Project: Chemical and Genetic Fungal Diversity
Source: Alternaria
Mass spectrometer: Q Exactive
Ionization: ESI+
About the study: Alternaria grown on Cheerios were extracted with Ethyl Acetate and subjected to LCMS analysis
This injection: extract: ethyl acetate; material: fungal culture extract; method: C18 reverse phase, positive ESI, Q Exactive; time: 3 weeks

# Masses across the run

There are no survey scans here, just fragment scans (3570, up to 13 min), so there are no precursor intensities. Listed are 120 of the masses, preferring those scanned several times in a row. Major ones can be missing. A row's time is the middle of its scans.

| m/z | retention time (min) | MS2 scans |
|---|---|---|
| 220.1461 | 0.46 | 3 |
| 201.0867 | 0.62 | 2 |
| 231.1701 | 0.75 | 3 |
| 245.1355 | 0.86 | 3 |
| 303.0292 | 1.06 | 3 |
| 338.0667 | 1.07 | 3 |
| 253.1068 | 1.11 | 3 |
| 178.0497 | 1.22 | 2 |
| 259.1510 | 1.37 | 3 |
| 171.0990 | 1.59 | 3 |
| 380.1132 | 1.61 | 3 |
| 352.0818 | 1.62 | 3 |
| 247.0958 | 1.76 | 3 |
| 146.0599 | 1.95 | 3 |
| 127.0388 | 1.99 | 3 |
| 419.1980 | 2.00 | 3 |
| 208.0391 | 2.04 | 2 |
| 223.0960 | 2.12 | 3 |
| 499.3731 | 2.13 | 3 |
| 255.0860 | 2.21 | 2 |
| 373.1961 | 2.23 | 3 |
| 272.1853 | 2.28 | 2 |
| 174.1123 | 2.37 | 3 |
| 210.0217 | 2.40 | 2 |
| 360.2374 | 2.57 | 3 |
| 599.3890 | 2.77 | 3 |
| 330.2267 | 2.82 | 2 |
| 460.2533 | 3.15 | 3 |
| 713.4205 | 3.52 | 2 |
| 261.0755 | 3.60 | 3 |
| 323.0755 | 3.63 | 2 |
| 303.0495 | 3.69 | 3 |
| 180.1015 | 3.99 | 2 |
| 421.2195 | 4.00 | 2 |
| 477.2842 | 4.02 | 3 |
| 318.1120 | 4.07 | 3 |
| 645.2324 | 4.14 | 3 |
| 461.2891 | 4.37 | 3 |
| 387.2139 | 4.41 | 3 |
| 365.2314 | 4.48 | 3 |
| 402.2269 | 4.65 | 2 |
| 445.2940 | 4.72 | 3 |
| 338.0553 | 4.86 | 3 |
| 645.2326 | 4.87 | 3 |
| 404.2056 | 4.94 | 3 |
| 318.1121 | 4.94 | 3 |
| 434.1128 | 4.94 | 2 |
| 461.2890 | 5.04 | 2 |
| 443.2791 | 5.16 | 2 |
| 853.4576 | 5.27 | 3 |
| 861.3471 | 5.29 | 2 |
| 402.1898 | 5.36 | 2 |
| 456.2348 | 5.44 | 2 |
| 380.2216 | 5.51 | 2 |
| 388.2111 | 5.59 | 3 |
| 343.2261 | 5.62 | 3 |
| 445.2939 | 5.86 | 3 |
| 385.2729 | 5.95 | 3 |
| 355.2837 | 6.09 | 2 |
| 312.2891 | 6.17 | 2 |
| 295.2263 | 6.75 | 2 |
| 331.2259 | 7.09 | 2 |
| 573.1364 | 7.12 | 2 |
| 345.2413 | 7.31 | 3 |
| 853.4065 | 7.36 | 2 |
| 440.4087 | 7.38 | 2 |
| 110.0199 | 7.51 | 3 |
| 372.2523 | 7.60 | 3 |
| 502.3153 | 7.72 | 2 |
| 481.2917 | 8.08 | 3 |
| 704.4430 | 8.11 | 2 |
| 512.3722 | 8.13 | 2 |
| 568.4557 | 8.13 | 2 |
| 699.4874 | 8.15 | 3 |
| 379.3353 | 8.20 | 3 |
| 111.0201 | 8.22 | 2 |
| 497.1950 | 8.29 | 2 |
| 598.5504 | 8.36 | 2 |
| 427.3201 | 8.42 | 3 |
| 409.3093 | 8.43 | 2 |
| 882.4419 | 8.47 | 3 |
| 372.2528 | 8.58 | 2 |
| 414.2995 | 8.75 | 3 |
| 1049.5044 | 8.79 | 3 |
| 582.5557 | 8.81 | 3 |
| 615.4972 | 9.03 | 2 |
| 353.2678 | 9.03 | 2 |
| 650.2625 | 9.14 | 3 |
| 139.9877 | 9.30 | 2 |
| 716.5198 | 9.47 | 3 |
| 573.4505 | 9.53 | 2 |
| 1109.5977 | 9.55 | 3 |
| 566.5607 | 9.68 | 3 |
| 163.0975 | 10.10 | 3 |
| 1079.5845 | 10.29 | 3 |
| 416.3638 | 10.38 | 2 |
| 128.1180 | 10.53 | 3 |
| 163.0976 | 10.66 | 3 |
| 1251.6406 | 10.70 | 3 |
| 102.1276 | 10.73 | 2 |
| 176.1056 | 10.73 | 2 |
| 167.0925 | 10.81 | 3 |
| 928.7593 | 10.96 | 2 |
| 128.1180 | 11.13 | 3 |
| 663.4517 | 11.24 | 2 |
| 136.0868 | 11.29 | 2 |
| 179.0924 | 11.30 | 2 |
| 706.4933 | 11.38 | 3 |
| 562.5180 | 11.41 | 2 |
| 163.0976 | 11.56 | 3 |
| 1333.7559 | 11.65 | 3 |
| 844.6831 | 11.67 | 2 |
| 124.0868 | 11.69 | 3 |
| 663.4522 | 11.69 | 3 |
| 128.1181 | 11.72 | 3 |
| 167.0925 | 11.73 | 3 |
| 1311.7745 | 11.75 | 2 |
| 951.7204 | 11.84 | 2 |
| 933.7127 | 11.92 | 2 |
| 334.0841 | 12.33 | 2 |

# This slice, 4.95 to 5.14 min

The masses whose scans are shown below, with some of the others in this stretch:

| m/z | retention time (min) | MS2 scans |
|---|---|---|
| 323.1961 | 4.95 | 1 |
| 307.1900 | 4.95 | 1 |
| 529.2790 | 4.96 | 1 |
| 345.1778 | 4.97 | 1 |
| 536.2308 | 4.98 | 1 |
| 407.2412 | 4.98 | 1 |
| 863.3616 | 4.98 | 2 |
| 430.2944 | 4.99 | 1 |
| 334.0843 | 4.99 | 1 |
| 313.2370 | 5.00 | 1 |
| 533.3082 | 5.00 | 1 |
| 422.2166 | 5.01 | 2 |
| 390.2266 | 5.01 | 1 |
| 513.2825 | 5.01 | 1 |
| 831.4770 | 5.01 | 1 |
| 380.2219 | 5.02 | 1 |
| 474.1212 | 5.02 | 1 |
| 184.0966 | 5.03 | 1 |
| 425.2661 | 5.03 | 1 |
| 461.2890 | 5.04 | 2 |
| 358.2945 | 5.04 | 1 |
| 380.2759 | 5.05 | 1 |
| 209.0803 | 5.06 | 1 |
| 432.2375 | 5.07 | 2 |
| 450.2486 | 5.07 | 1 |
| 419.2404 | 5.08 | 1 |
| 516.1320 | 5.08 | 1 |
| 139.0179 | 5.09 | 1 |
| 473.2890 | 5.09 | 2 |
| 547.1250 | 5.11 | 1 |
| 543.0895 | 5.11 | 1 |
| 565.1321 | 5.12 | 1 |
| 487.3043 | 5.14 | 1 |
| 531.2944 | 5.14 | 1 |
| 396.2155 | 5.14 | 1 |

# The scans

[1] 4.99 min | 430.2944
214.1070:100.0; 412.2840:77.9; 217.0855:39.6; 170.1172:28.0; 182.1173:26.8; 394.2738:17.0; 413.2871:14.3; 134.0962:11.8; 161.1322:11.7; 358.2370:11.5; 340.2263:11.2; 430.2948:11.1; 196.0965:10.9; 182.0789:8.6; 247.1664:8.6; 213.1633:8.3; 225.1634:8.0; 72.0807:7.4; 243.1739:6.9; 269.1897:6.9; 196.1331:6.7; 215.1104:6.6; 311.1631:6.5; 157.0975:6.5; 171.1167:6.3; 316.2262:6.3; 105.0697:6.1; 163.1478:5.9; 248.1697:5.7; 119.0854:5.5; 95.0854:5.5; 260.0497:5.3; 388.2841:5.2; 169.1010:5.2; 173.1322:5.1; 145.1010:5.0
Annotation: C26H39NO4, [M+H]+: CCC(C)c1c(O)c(C(=O)C2C3C(C)CC(C)CC3C=CC2C2(C)OC2C)c(O)n1C or an isomer (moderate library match).
Fragment ions: 95.0854 C7H11+; 105.0697 C8H9+; 119.0854 C9H11+; 145.1010 C11H13+; 161.1322 C12H17+; 163.1478 C12H19+; 170.1172 C9H16NO2+; 171.1167 C13H15+; 182.1173 C10H16NO2+; 196.0965 C10H14NO3+; 196.1331 C11H18NO2+; 213.1633 C16H21+; 214.1070 C10H16NO4+; 225.1634 C17H21+; 243.1739 C17H23O+; 316.2262 C20H30NO2+; 340.2263 C22H30NO2+ loss of C4H10O2; 358.2370 C22H32NO3+ loss of C4H8O; 388.2841 C24H38NO3+ loss of C2H2O; 394.2738 C26H36NO2+ loss of 2 H2O; 412.2840 C26H38NO3+ loss of H2O; 430.2948 C26H40NO4+ precursor

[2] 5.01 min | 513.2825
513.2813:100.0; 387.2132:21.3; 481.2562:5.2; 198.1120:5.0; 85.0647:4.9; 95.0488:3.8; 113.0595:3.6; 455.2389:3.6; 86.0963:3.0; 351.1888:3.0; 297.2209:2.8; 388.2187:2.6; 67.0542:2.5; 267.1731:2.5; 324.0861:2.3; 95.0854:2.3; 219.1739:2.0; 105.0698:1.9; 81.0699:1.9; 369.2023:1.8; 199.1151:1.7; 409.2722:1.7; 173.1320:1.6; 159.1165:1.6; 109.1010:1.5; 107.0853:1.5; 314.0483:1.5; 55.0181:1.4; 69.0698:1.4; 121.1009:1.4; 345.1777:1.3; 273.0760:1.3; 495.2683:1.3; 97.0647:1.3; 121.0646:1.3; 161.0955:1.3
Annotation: Losses from the precursor: CH4O to 481.2562. Small ions: 173.1320 C13H17+, 161.0955 C11H13O+, 159.1165 C12H15+, 121.1009 C9H13+, 121.0646 C8H9O+, 113.0595 C6H9O2+, 109.1010 C8H13+, 107.0853 C8H11+, 105.0698 C8H9+, 97.0647 C6H9O+, 95.0854 C7H11+, 95.0488 C6H7O+, 86.0963 C5H12N+, 85.0647 C5H9O+, 81.0699 C6H9+, 69.0698 C5H9+, 67.0542 C5H7+, 55.0181 C3H3O+.

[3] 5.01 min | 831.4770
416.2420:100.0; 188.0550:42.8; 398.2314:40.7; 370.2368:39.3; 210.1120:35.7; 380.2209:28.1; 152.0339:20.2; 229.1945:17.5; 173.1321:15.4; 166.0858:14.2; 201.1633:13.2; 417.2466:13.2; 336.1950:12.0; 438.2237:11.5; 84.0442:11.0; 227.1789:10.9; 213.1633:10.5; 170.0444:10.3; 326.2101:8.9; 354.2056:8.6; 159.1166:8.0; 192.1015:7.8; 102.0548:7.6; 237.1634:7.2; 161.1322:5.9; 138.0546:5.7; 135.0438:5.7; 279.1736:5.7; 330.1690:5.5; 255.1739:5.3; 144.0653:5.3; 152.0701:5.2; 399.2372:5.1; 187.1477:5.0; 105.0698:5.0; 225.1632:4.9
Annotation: Tentative composition C48H67N2O10+.
Fragment ions: 84.0442 C4H6NO+; 102.0548 C4H8NO2+; 105.0698 C8H9+; 135.0438 C8H7O2+; 138.0546 C7H8NO2+; 144.0653 C6H10NO3+; 152.0339 C7H6NO3+; 152.0701 C8H10NO2+; 159.1166 C12H15+; 161.1322 C12H17+; 166.0858 C9H12NO2+; 170.0444 C7H8NO4+; 173.1321 C13H17+; 187.1477 C14H19+; 188.0550 C7H10NO5+; 192.1015 C11H14NO2+; 201.1633 C15H21+; 210.1120 C11H16NO3+; 213.1633 C16H21+; 225.1632 C17H21+; 227.1789 C17H23+; 229.1945 C17H25+; 237.1634 C18H21+; 255.1739 C18H23O+; 279.1736 C20H23O+; 326.2101 C21H28NO2+; 330.1690 C19H24NO4+; 336.1950 C22H26NO2+; 354.2056 C22H28NO3+; 370.2368 C23H32NO3+; 380.2209 C24H30NO3+; 398.2314 C24H32NO4+; 416.2420 C24H34NO5+; 438.2237 C23H34O8+•

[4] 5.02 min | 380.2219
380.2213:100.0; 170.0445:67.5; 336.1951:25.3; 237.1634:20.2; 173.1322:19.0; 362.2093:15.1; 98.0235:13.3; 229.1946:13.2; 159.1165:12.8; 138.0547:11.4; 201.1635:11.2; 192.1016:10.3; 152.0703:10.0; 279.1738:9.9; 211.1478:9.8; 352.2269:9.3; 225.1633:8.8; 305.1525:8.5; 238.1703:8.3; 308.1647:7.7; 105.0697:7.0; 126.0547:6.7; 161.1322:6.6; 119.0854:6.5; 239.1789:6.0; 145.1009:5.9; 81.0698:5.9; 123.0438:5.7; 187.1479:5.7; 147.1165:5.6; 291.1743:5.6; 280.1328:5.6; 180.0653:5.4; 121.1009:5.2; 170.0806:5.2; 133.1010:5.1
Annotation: Composition C24H30NO3+; not identified further. This scan alone may not settle the call.
Fragment ions: 81.0698 C6H9+; 98.0235 C4H4NO2+; 105.0697 C8H9+; 119.0854 C9H11+; 121.1009 C9H13+; 123.0438 C7H7O2+; 126.0547 C6H8NO2+; 133.1010 C10H13+; 138.0547 C7H8NO2+; 145.1009 C11H13+; 147.1165 C11H15+; 152.0703 C8H10NO2+; 159.1165 C12H15+; 161.1322 C12H17+; 170.0806 C8H12NO3+; 173.1322 C13H17+; 180.0653 C9H10NO3+; 187.1479 C14H19+; 192.1016 C11H14NO2+; 201.1635 C15H21+; 211.1478 C16H19+; 225.1633 C17H21+; 229.1946 C17H25+; 237.1634 C18H21+; 238.1703 C18H22+•; 239.1789 C18H23+; 279.1738 C20H23O+; 280.1328 C18H18NO2+; 291.1743 C21H23O+ loss of C3H7NO2; 305.1525 C21H21O2+ loss of C3H9NO; 308.1647 C20H22NO2+ loss of C4H8O; 336.1951 C22H26NO2+ loss of C2H4O; 352.2269 C23H30NO2+ loss of CO; 380.2213 C24H30NO3+ precursor

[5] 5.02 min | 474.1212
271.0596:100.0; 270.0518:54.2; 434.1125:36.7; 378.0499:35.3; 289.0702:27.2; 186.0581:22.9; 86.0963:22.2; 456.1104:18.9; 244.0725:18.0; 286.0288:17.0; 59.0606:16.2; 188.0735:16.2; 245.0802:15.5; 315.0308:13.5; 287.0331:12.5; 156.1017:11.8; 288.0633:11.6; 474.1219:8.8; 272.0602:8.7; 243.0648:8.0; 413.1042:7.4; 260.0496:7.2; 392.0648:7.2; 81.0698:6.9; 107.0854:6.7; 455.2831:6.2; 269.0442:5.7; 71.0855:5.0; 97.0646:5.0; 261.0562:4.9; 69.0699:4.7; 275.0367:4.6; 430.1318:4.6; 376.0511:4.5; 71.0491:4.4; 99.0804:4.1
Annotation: Losses from the precursor: H2O to 456.1104. Small ions: 156.1017 C8H14NO2+, 107.0854 C8H11+, 86.0963 C5H12N+, 81.0698 C6H9+, 71.0855 C5H11+, 59.0606 C2H7N2+. Often a marker: 86.0963 (leucine or isoleucine immonium); isomers are possible.

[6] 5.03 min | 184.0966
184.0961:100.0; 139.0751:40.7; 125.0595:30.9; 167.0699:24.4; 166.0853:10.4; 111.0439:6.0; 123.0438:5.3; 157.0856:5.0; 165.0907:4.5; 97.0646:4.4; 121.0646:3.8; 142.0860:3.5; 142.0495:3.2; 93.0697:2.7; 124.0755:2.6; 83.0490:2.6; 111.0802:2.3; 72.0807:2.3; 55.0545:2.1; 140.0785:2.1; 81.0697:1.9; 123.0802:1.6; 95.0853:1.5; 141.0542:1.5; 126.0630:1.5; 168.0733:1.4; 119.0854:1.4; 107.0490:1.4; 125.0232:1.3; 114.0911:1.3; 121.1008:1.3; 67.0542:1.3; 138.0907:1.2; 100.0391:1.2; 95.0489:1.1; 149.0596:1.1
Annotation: Ion C9H14NO3+, likely [M+H]+ of C9H13NO3; structure open.
Structure candidates for C9H13NO3 [M+H]+, most likely first: 0.15 3-Aipta, CC(=O)C1=C(O)C(C(C)C)NC1=O; 0.85 not listed
Fragment ions: 55.0545 C4H7+; 72.0807 C4H10N+; 81.0697 C6H9+; 83.0490 C5H7O+; 93.0697 C7H9+ loss of C2H5NO3; 97.0646 C6H9O+ loss of C3H5NO2; 111.0439 C6H7O2+ loss of C3H7NO; 111.0802 C7H11O+ loss of C2H3NO2; 121.0646 C8H9O+ loss of CH5NO2; 123.0438 C7H7O2+ loss of C2H7NO; 124.0755 C7H10NO+ loss of C2H4O2; 125.0595 C7H9O2+ loss of C2H5NO; 139.0751 C8H11O2+ loss of CH3NO; 142.0495 C6H8NO3+ loss of C3H6; 142.0860 C7H12NO2+ loss of C2H2O; 157.0856 C8H13O3+ loss of HCN; 166.0853 C9H12NO2+ loss of H2O; 167.0699 C9H11O3+ loss of NH3; 184.0961 C9H14NO3+ precursor

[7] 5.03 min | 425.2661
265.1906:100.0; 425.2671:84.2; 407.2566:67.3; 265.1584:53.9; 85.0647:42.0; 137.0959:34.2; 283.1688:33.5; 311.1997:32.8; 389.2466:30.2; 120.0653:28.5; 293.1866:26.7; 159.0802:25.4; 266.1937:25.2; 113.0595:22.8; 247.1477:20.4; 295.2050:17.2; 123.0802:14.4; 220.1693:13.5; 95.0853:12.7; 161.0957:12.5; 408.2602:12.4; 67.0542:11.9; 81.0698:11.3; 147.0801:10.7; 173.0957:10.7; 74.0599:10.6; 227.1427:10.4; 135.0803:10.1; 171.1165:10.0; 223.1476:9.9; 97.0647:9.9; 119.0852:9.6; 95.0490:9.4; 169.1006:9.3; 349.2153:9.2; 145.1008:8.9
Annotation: Composition C27H37O4+; not identified further.
Fragment ions: 67.0542 C5H7+; 81.0698 C6H9+; 85.0647 C5H9O+; 95.0490 C6H7O+; 95.0853 C7H11+; 97.0647 C6H9O+; 113.0595 C6H9O2+; 119.0852 C9H11+; 123.0802 C8H11O+; 135.0803 C9H11O+; 137.0959 C9H13O+; 145.1008 C11H13+; 147.0801 C10H11O+; 159.0802 C11H11O+; 161.0957 C11H13O+; 169.1006 C13H13+; 171.1165 C13H15+; 173.0957 C12H13O+; 223.1476 C17H19+; 227.1427 C16H19O+; 247.1477 C19H19+; 265.1584 C19H21O+; 283.1688 C19H23O2+; 295.2050 C21H27O+; 311.1997 C21H27O2+; 349.2153 C24H29O2+ loss of C3H8O2; 389.2466 C27H33O2+ loss of 2 H2O; 407.2566 C27H35O3+ loss of H2O; 425.2671 C27H37O4+ precursor

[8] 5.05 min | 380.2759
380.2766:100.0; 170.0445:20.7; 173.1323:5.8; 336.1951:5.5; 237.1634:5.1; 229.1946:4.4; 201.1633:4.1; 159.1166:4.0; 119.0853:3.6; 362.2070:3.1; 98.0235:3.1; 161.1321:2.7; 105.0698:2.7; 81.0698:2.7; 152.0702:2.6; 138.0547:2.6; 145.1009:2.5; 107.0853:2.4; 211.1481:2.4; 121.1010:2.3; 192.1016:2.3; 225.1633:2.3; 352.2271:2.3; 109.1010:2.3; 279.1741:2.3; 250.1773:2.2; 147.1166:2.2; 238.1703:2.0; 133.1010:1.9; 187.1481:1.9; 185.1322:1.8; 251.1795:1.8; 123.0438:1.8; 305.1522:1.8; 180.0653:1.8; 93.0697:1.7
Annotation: Composition C20H39NNaO4+; not identified further. This ion alone may not settle the call.
Fragment ions: 81.0698 C6H9+; 93.0697 C7H9+; 98.0235 C4H4NO2+; 105.0698 C8H9+; 107.0853 C8H11+; 109.1010 C8H13+; 119.0853 C9H11+; 121.1010 C9H13+; 123.0438 C7H7O2+; 133.1010 C10H13+; 138.0547 C7H8NO2+; 145.1009 C11H13+; 147.1166 C11H15+; 152.0702 C8H10NO2+; 159.1166 C12H15+; 161.1321 C12H17+; 173.1323 C13H17+; 185.1322 C14H17+; 187.1481 C14H19+; 201.1633 C15H21+; 225.1633 C17H21+; 229.1946 C17H25+; 250.1773 C13H25NNaO2+; 380.2766 C20H39NNaO4+ precursor

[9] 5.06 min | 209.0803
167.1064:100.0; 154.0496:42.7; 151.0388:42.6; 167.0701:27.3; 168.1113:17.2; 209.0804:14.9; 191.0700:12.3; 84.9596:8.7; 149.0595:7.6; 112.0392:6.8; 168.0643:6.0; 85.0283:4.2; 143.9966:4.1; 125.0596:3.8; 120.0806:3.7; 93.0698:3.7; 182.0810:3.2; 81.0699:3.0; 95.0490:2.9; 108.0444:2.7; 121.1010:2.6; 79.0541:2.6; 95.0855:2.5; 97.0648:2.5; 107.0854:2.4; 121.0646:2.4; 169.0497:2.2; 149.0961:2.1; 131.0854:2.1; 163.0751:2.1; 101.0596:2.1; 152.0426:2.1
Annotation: Tentative composition C11H13O4+. Some main peaks are unassigned, so the spectrum may be mixed.

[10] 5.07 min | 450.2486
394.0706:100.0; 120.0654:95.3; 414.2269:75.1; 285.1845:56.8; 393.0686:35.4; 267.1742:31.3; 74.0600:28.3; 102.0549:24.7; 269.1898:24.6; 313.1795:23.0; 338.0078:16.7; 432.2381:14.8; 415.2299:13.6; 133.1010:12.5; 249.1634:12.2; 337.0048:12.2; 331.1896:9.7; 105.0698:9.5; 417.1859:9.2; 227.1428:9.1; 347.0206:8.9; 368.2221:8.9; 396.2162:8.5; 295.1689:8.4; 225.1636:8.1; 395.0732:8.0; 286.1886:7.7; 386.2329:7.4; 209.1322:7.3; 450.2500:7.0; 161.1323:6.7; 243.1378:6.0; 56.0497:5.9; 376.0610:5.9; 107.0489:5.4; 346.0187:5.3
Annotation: Ion C24H36NO7+, likely [M+H]+ of C24H35NO7; structure open.
Fragment ions: 56.0497 C3H6N+; 74.0600 C3H8NO+; 102.0549 C4H8NO2+; 105.0698 C8H9+; 107.0489 C7H7O+; 120.0654 C4H10NO3+; 133.1010 C10H13+; 161.1323 C12H17+; 209.1322 C16H17+; 225.1636 C17H21+; 227.1428 C16H19O+; 243.1378 C16H19O2+; 267.1742 C19H23O+; 269.1898 C19H25O+; 285.1845 C19H25O2+; 313.1795 C20H25O3+; 331.1896 C20H27O4+; 368.2221 C23H30NO3+; 386.2329 C23H32NO4+ loss of CH2O2 + H2O; 396.2162 C24H30NO4+ loss of 3 H2O; 414.2269 C24H32NO5+ loss of 2 H2O; 432.2381 C24H34NO6+ loss of H2O; 450.2500 C24H36NO7+ precursor

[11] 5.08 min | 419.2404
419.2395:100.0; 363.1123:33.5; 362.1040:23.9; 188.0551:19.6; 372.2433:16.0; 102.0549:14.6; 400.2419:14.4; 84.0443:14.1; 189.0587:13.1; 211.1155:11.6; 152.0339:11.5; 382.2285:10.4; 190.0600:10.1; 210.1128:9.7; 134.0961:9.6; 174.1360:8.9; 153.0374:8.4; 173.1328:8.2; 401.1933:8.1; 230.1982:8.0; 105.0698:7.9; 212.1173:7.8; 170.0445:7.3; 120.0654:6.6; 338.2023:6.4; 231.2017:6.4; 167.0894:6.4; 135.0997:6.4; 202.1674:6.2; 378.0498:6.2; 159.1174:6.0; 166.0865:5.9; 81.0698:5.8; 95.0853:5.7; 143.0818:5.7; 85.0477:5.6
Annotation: Composition C22H36NaO6+; not identified further. This scan alone may not settle the call.

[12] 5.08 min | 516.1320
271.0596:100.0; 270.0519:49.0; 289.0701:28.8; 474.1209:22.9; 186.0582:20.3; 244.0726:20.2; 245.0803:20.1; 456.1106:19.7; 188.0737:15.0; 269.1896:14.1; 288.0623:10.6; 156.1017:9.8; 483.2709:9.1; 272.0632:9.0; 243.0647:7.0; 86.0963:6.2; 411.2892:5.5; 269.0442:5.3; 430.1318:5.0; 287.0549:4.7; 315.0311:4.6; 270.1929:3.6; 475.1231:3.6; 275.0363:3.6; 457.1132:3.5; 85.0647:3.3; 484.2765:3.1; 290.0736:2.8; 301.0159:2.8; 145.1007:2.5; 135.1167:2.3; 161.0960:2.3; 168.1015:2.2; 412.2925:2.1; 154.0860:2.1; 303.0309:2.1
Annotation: Tentative formulas, best first: C25H26NO9S+, score 0.24. Losses from the precursor: C2H2O to 474.1209, C2H4O2 to 456.1106. Small ions: 156.1017 C8H14NO2+, 86.0963 C5H12N+.

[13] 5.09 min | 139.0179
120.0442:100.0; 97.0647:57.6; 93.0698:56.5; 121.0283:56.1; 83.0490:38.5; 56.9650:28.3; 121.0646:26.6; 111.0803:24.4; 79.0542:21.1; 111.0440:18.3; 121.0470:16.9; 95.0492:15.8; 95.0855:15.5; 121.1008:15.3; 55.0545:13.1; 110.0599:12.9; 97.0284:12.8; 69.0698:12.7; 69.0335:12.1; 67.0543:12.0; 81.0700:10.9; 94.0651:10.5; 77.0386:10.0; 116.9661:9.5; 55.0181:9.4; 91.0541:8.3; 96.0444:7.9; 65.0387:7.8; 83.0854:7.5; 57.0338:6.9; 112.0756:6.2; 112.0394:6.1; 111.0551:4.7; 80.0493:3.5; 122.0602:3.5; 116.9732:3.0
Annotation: Reads as calcium adduct ion (CaC4H7N2O+). This scan alone may not settle the call.

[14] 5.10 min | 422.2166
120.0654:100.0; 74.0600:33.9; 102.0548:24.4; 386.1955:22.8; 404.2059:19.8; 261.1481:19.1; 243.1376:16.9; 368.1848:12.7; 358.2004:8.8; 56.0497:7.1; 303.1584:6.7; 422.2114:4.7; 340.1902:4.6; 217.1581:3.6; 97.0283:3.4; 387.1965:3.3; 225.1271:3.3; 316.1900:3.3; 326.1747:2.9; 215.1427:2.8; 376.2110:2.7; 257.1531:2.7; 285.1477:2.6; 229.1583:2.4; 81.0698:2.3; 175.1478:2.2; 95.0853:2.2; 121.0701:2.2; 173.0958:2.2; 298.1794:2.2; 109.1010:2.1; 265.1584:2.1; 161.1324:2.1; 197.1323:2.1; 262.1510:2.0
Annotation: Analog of 3-hydroxynonanoyl threonine (CCCCCCC(O)CC(=O)NC(C(=O)O)C(C)O); mass difference +146.0368, +C9H6O2. That gives C22H31NO7 ([M+H]+). The link is tentative.
Fragment ions: 56.0497 C3H6N+; 74.0600 C3H8NO+; 81.0698 C6H9+; 95.0853 C7H11+; 102.0548 C4H8NO2+; 120.0654 C4H10NO3+; 243.1376 C16H19O2+; 257.1531 C17H21O2+; 285.1477 C18H21O3+; 358.2004 C21H28NO4+ loss of CH2O2 + H2O; 376.2110 C21H30NO5+ loss of CH2O2; 386.1955 C22H28NO5+ loss of 2 H2O; 404.2059 C22H30NO6+ loss of H2O

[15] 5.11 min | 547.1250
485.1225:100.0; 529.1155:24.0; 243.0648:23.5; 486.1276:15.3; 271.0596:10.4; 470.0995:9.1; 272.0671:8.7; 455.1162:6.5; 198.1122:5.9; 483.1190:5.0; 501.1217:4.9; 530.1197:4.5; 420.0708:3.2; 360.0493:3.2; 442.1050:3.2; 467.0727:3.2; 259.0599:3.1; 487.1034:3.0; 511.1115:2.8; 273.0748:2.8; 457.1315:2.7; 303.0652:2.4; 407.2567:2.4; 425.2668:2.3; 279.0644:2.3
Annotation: Ion C29H23O11+, likely [M+H]+ of C29H22O11; structure open.
Fragment ions: 243.0648 C14H11O4+; 271.0596 C15H11O5+; 485.1225 C28H21O8+ loss of CH2O3

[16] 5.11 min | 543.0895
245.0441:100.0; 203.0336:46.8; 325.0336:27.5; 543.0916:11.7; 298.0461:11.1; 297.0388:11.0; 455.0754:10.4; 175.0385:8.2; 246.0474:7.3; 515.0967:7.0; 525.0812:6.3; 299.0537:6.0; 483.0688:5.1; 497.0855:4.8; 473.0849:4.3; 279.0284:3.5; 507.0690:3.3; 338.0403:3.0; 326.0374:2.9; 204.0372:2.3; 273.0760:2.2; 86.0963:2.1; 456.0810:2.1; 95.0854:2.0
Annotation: Ion C29H19O11+, likely [M+H]+ of C29H18O11; structure open.
Fragment ions: 175.0385 C10H7O3+; 203.0336 C11H7O4+; 245.0441 C13H9O5+; 297.0388 C16H9O6+; 298.0461 C16H10O6+•; 299.0537 C16H11O6+; 325.0336 C17H9O7+; 455.0754 C26H15O8+ loss of C3H4O3; 473.0849 C26H17O9+ loss of C3H2O2; 497.0855 C28H17O9+ loss of CH2O2; 515.0967 C28H19O10+ loss of CO; 525.0812 C29H17O10+ loss of H2O; 543.0916 C29H19O11+ precursor

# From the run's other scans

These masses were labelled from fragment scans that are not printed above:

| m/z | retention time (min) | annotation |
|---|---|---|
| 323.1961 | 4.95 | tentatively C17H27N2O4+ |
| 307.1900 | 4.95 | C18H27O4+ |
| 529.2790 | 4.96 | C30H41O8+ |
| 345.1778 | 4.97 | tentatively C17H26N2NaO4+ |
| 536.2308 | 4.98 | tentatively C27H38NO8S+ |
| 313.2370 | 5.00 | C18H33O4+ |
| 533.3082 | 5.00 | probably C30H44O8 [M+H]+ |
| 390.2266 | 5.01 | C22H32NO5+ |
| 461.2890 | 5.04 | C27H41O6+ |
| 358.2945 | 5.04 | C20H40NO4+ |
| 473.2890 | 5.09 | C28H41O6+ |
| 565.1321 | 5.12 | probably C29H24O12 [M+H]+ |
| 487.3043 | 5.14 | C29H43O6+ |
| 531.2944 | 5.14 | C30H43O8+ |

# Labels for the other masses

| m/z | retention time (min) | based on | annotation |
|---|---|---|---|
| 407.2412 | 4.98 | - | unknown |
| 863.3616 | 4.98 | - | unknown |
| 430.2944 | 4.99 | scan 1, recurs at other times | tentatively CCC(C)c1c(O)c(C(=O)C2C3C(C)CC(C)CC3C=CC2C2(C)OC2C)c(O)n1C or an isomer, C26H39NO4 [M+H]+ (perhaps background, or a peak's tail) |
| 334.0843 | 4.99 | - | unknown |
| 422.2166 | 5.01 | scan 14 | probably C22H31NO7 [M+H]+ |
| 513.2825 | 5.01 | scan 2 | unknown |
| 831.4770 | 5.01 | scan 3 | tentatively C48H67N2O10+ |
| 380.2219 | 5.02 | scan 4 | probably C24H30NO3+ |
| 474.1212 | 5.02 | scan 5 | unknown |
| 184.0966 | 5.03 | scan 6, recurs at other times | probably C9H13NO3 [M+H]+ (perhaps background, or a peak's tail) |
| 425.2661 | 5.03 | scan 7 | C27H37O4+ |
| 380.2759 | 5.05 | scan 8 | probably C20H39NNaO4+ |
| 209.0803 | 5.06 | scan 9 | tentatively C11H13O4+ (the spectrum may be mixed) |
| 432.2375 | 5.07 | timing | probably [M+H-H2O]+ of the molecule that gives 450.2486 (C24H35NO7) |
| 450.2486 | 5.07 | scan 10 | probably C24H35NO7 [M+H]+ |
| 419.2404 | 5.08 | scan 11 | probably C22H36NaO6+ |
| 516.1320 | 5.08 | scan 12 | unknown |
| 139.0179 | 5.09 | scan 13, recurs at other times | probably a calcium adduct ion (perhaps background, or a peak's tail) |
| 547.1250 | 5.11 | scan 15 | probably C29H22O11 [M+H]+ |
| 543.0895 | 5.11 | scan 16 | probably C29H18O11 [M+H]+ |
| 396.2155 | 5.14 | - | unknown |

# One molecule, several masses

- At 5.07 min, 2 masses probably come from one molecule, C24H35NO7: 450.2486 [M+H]+ and 432.2375 [M+H-H2O]+.